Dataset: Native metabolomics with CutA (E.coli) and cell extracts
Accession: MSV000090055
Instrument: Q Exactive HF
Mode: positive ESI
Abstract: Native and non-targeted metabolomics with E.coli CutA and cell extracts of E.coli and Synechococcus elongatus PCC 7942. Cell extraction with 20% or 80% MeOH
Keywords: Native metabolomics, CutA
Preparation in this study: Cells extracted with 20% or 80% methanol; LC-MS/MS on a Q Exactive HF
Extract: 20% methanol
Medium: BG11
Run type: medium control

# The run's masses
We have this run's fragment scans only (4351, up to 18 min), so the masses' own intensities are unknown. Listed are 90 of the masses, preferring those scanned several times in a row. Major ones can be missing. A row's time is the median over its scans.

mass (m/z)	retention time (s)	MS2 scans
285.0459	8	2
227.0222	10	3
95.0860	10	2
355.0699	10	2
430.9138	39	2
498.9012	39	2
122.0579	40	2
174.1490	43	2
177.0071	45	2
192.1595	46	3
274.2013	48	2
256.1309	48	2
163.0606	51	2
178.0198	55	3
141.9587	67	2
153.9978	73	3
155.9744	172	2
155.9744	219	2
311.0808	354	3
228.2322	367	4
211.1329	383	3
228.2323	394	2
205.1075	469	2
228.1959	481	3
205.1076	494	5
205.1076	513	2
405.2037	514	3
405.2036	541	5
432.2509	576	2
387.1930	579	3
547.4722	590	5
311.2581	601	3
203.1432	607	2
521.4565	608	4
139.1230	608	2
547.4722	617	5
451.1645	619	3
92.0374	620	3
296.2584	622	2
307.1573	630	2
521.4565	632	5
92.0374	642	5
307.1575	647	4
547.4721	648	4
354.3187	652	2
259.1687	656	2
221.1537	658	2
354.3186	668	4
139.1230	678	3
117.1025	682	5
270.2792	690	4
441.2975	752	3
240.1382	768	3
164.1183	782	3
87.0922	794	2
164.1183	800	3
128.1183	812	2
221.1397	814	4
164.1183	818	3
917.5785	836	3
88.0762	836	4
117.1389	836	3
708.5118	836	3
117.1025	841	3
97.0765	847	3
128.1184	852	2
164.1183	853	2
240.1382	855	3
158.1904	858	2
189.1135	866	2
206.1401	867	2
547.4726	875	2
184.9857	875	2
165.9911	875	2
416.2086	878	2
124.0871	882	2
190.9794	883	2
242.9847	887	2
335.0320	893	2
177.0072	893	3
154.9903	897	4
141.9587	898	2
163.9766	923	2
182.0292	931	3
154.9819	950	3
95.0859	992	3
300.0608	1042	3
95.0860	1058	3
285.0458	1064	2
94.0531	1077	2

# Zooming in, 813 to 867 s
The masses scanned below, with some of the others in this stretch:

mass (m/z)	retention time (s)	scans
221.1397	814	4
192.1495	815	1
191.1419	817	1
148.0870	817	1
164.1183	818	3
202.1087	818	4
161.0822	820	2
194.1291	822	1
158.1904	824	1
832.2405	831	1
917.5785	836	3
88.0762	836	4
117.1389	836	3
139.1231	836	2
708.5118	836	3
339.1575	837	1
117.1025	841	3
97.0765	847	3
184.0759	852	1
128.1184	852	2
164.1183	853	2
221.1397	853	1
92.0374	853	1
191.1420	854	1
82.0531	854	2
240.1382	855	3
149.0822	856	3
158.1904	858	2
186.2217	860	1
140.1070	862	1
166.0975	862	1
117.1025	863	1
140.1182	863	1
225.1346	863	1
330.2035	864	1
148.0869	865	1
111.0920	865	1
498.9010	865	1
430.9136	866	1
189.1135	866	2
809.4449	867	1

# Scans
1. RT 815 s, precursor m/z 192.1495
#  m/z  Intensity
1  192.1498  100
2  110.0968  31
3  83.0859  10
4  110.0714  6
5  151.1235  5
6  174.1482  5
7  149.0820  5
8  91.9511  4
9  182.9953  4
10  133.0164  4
Composition C11H18N3+; not identified further.
Possible structures for C11H17N3 [M+H]+ (probability): 2-cyclohexyl-4,6-dimethyl-1,3,5-triazine, Cc1nc(C)nc(C2CCCCC2)n1 0.24 | 2,2-dimethyl-5-(2-methylimidazol-1-yl)pentanenitrile, Cc1nccn1CCCC(C)(C)C#N 0.04 | none of these 0.72
Fragment ions: m/z 83.0859 C6H11+ | m/z 110.0714 C5H8N3+ (C6H10 lost) | m/z 110.0968 C7H12N+ (C4H6N2 lost) | m/z 151.1235 C9H15N2+ (C2H3N lost) | m/z 192.1498 C11H18N3+ (precursor)

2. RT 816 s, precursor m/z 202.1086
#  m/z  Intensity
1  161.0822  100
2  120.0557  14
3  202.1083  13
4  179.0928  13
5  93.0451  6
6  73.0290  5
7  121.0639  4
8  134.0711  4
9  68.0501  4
Composition C10H12N5+; not identified further.
Fragment ions: m/z 93.0451 C5H5N2+ | m/z 120.0557 C6H6N3+ (C4H6N2 lost) | m/z 161.0822 C8H9N4+ (C2H3N lost) | m/z 202.1083 C10H12N5+ (precursor)

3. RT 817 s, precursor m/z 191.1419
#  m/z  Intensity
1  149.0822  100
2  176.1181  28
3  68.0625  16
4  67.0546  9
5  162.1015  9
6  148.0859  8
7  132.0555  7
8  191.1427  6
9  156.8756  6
By mass alone: 67.0546 C5H7+. Formula: undetermined. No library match.

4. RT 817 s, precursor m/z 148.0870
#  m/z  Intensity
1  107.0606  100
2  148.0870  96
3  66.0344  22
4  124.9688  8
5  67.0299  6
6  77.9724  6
Composition C8H10N3+; not identified further.
Fragment ions: m/z 66.0344 C4H4N+ (C4H6N2 lost) | m/z 67.0299 C3H3N2+ (C5H7N lost) | m/z 107.0606 C6H7N2+ (C2H3N lost) | m/z 148.0870 C8H10N3+ (precursor)

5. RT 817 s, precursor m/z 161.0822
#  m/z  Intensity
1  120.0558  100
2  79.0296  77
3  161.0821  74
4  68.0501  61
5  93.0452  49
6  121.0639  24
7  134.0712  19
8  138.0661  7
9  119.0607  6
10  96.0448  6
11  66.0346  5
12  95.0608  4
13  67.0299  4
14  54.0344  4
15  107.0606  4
Composition C8H9N4+; not identified further.
Fragment ions: m/z 66.0346 C4H4N+ (C4H5N3 lost) | m/z 68.0501 C4H6N+ (C4H3N3 lost) | m/z 79.0296 C4H3N2+ (C4H6N2 lost) | m/z 93.0452 C5H5N2+ (C3H4N2 lost) | m/z 95.0608 C5H7N2+ (C3H2N2 lost) | m/z 119.0607 C7H7N2+ (CH2N2 lost) | m/z 120.0558 C6H6N3+ (C2H3N lost) | m/z 121.0639 C6H7N3+• | m/z 134.0712 C7H8N3+ (HCN lost) | m/z 161.0821 C8H9N4+ (precursor)

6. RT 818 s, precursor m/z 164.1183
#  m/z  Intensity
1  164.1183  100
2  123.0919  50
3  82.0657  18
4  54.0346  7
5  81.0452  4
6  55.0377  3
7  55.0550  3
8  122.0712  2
Composition C9H14N3+; not identified further.
Fragment ions: m/z 54.0346 C3H4N+ | m/z 55.0550 C4H7+ | m/z 81.0452 C4H5N2+ (C5H9N lost) | m/z 82.0657 C5H8N+ (C4H6N2 lost) | m/z 122.0712 C6H8N3+ (C3H6 lost) | m/z 123.0919 C7H11N2+ (C2H3N lost) | m/z 164.1183 C9H14N3+ (precursor)

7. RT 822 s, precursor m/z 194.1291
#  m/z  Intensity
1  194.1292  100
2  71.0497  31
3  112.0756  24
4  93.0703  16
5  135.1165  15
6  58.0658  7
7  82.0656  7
Composition C10H16N3O+; not identified further.
Fragment ions: m/z 58.0658 C3H8N+ | m/z 71.0497 C4H7O+ | m/z 82.0656 C5H8N+ | m/z 93.0703 C7H9+ | m/z 112.0756 C6H10NO+ (C4H6N2 lost) | m/z 194.1292 C10H16N3O+ (precursor)

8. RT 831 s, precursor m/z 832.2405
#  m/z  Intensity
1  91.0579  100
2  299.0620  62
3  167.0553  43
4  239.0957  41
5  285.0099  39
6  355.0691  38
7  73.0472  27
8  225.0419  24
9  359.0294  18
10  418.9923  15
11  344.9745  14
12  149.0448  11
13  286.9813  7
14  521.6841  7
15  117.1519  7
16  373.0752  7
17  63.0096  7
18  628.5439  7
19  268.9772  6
Reads as siloxane background ion.

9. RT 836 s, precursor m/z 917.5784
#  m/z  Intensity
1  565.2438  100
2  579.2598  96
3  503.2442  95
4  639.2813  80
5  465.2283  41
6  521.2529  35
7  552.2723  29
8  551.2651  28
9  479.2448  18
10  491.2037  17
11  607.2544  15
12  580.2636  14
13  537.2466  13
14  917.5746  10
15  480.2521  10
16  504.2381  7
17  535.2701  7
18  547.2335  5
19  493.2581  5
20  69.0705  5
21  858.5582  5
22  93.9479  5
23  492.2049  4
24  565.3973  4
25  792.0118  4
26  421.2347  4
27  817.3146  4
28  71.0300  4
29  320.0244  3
Best ion formula, uncertain: C56H77N4O7+.
Possible structures for C56H76N4O7 [M+H]+ (probability): C=Cc1c(C)c2cc3nc(c4c5nc(cc6[nH]c(cc1[nH]2)c(C)c6CC)C(C)=C5C(=O)OC4(OC)C(=O)OC)C(CCC(=O)OCC=C(C)CCCC(C)CCCC(C)CCCC(C)C)C3C 0.27 | C=Cc1c2[nH]c(c1C)C=C1N=C(C(=C(O)C(=O)OC)C3=NC(=CC4=NC(=C2)C(C)=C4CC)C(C)=C3C(=O)OC)C(CCC(=O)OCC=C(C)CCCC(C)CCCC(C)CCCC(C)C)C1C 0.04 | none of these 0.69
Fragment ions: m/z 69.0705 C5H9+ | m/z 521.2529 C29H35N3O6+• | m/z 537.2466 C29H35N3O7+• | m/z 551.2651 C33H35N4O4+ | m/z 552.2723 C30H38N3O7+ | m/z 565.3973 C30H53N4O6+ | m/z 579.2598 C34H35N4O5+ | m/z 639.2813 C36H39N4O7+ | m/z 917.5746 C56H77N4O7+ (precursor)

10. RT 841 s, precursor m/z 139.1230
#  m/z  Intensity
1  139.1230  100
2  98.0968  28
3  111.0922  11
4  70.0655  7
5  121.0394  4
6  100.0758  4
Composition C8H15N2+; not identified further.
Fragment ions: m/z 70.0655 C4H8N+ (C4H7N lost) | m/z 98.0968 C6H12N+ (C2H3N lost) | m/z 111.0922 C6H11N2+ (C2H4 lost) | m/z 139.1230 C8H15N2+ (precursor)

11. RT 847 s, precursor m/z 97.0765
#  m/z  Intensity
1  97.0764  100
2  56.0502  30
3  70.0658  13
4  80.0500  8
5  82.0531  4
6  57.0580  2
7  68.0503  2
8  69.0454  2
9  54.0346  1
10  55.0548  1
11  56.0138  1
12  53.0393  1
Composition C5H9N2+; not identified further.
Fragment ions: m/z 54.0346 C3H4N+ (C2H5N lost) | m/z 56.0502 C3H6N+ (C2H3N lost) | m/z 68.0503 C4H6N+ (CH3N lost) | m/z 69.0454 C3H5N2+ (C2H4 lost) | m/z 70.0658 C4H8N+ (HCN lost) | m/z 80.0500 C5H6N+ (NH3 lost) | m/z 97.0764 C5H9N2+ (precursor)

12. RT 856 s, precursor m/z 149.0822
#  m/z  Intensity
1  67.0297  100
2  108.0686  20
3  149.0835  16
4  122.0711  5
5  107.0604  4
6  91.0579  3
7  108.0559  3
Composition C7H9N4+; not identified further.
Possible structures for C7H8N4 [M+H]+ (probability): (2,6-dimethylpyrimidin-4-yl)cyanamide, Cc1cc(NC#N)nc(C)n1 0.26 | (4,6-Dimethylpyrimidin-2-yl)cyanamide, Cc1cc(C)nc(NC#N)n1 0.12 | 5,7-dimethyl-[1,2,4]triazolo[1,5-a]pyrimidine, Cc1cc(C)n2ncnc2n1 0.09 | none of these 0.53
Fragment ions: m/z 67.0297 C3H3N2+ (C4H6N2 lost) | m/z 108.0686 C6H8N2+• | m/z 122.0711 C6H8N3+ (HCN lost) | m/z 149.0835 C7H9N4+ (precursor)

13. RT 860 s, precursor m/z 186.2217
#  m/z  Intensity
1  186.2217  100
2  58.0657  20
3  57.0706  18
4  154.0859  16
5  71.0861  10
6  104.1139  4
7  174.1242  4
Composition C12H28N+; not identified further. Likely class: Organonitrogen compounds.
Fragment ions: m/z 57.0706 C4H9+ | m/z 58.0657 C3H8N+ | m/z 71.0861 C5H11+ | m/z 186.2217 C12H28N+ (precursor)

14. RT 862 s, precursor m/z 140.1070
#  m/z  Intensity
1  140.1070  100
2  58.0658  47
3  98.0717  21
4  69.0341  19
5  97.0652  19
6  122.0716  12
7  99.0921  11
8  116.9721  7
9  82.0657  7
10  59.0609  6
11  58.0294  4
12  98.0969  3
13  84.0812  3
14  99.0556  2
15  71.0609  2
Composition C8H14NO+; not identified further.
Fragment ions: m/z 58.0294 C2H4NO+ (C6H10 lost) | m/z 58.0658 C3H8N+ (C5H6O lost) | m/z 69.0341 C4H5O+ (C4H9N lost) | m/z 82.0657 C5H8N+ (C3H6O lost) | m/z 84.0812 C5H10N+ (C3H4O lost) | m/z 97.0652 C6H9O+ (C2H5N lost) | m/z 98.0969 C6H12N+ (C2H2O lost) | m/z 140.1070 C8H14NO+ (precursor)

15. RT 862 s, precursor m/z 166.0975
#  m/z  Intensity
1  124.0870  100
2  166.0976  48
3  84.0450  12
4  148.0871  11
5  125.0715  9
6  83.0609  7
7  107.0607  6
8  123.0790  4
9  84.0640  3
Composition C8H12N3O+; not identified further. Likely class: Organonitrogen compounds.
Fragment ions: m/z 83.0609 C4H7N2+ (C4H5NO lost) | m/z 84.0450 C4H6NO+ (C4H6N2 lost) | m/z 107.0607 C6H7N2+ (C2H5NO lost) | m/z 124.0870 C6H10N3+ (C2H2O lost) | m/z 125.0715 C6H9N2O+ (C2H3N lost) | m/z 148.0871 C8H10N3+ (H2O lost) | m/z 166.0976 C8H12N3O+ (precursor)

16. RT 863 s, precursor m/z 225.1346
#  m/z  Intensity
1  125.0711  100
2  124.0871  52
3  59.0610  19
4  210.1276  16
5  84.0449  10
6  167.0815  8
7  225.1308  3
Composition C10H17N4O2+; not identified further. Another ion of the same compound would help confirm this.
Fragment ions: m/z 59.0610 C2H7N2+ | m/z 84.0449 C4H6NO+ | m/z 124.0871 C6H10N3+ | m/z 125.0711 C6H9N2O+ | m/z 167.0815 C8H11N2O2+ (C2H6N2 lost)

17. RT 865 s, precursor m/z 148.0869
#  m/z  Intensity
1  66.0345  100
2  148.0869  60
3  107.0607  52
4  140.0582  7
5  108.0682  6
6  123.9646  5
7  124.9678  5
Composition C8H10N3+; not identified further.
Fragment ions: m/z 66.0345 C4H4N+ (C4H6N2 lost) | m/z 107.0607 C6H7N2+ (C2H3N lost) | m/z 148.0869 C8H10N3+ (precursor)

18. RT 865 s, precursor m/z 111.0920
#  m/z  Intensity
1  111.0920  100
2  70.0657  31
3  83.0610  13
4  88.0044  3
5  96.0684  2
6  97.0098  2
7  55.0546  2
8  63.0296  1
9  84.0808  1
Composition C6H11N2+; not identified further.
Fragment ions: m/z 55.0546 C4H7+ (C2H4N2 lost) | m/z 70.0657 C4H8N+ (C2H3N lost) | m/z 83.0610 C4H7N2+ (C2H4 lost) | m/z 111.0920 C6H11N2+ (precursor)

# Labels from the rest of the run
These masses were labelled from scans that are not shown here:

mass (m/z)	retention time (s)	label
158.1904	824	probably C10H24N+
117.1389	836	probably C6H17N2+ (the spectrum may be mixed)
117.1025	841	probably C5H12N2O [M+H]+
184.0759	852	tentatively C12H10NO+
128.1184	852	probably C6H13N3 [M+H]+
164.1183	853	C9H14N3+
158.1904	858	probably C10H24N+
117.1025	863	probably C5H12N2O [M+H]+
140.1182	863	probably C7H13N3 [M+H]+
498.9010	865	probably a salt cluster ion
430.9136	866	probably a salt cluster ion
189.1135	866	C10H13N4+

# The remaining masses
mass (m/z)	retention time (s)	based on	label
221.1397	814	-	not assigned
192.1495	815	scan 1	C11H18N3+
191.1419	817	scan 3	not assigned
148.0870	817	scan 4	C8H10N3+
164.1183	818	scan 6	C9H14N3+
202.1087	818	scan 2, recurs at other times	C10H12N5+ (perhaps background, or a peak's tail)
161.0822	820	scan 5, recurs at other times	C8H9N4+ (perhaps background, or a peak's tail)
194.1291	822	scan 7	C10H16N3O+
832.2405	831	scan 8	probably a siloxane background ion
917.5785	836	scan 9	tentatively C56H77N4O7+
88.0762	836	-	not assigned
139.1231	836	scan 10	C8H15N2+
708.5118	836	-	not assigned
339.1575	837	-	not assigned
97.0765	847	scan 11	C5H9N2+
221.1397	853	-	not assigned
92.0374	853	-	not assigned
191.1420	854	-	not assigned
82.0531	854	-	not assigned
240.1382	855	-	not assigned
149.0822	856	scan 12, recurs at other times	C7H9N4+ (perhaps background, or a peak's tail)
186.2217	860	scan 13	C12H28N+
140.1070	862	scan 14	C8H14NO+
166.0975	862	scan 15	C8H12N3O+
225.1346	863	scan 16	probably C10H17N4O2+
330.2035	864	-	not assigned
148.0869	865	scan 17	C8H10N3+
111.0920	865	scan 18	C6H11N2+
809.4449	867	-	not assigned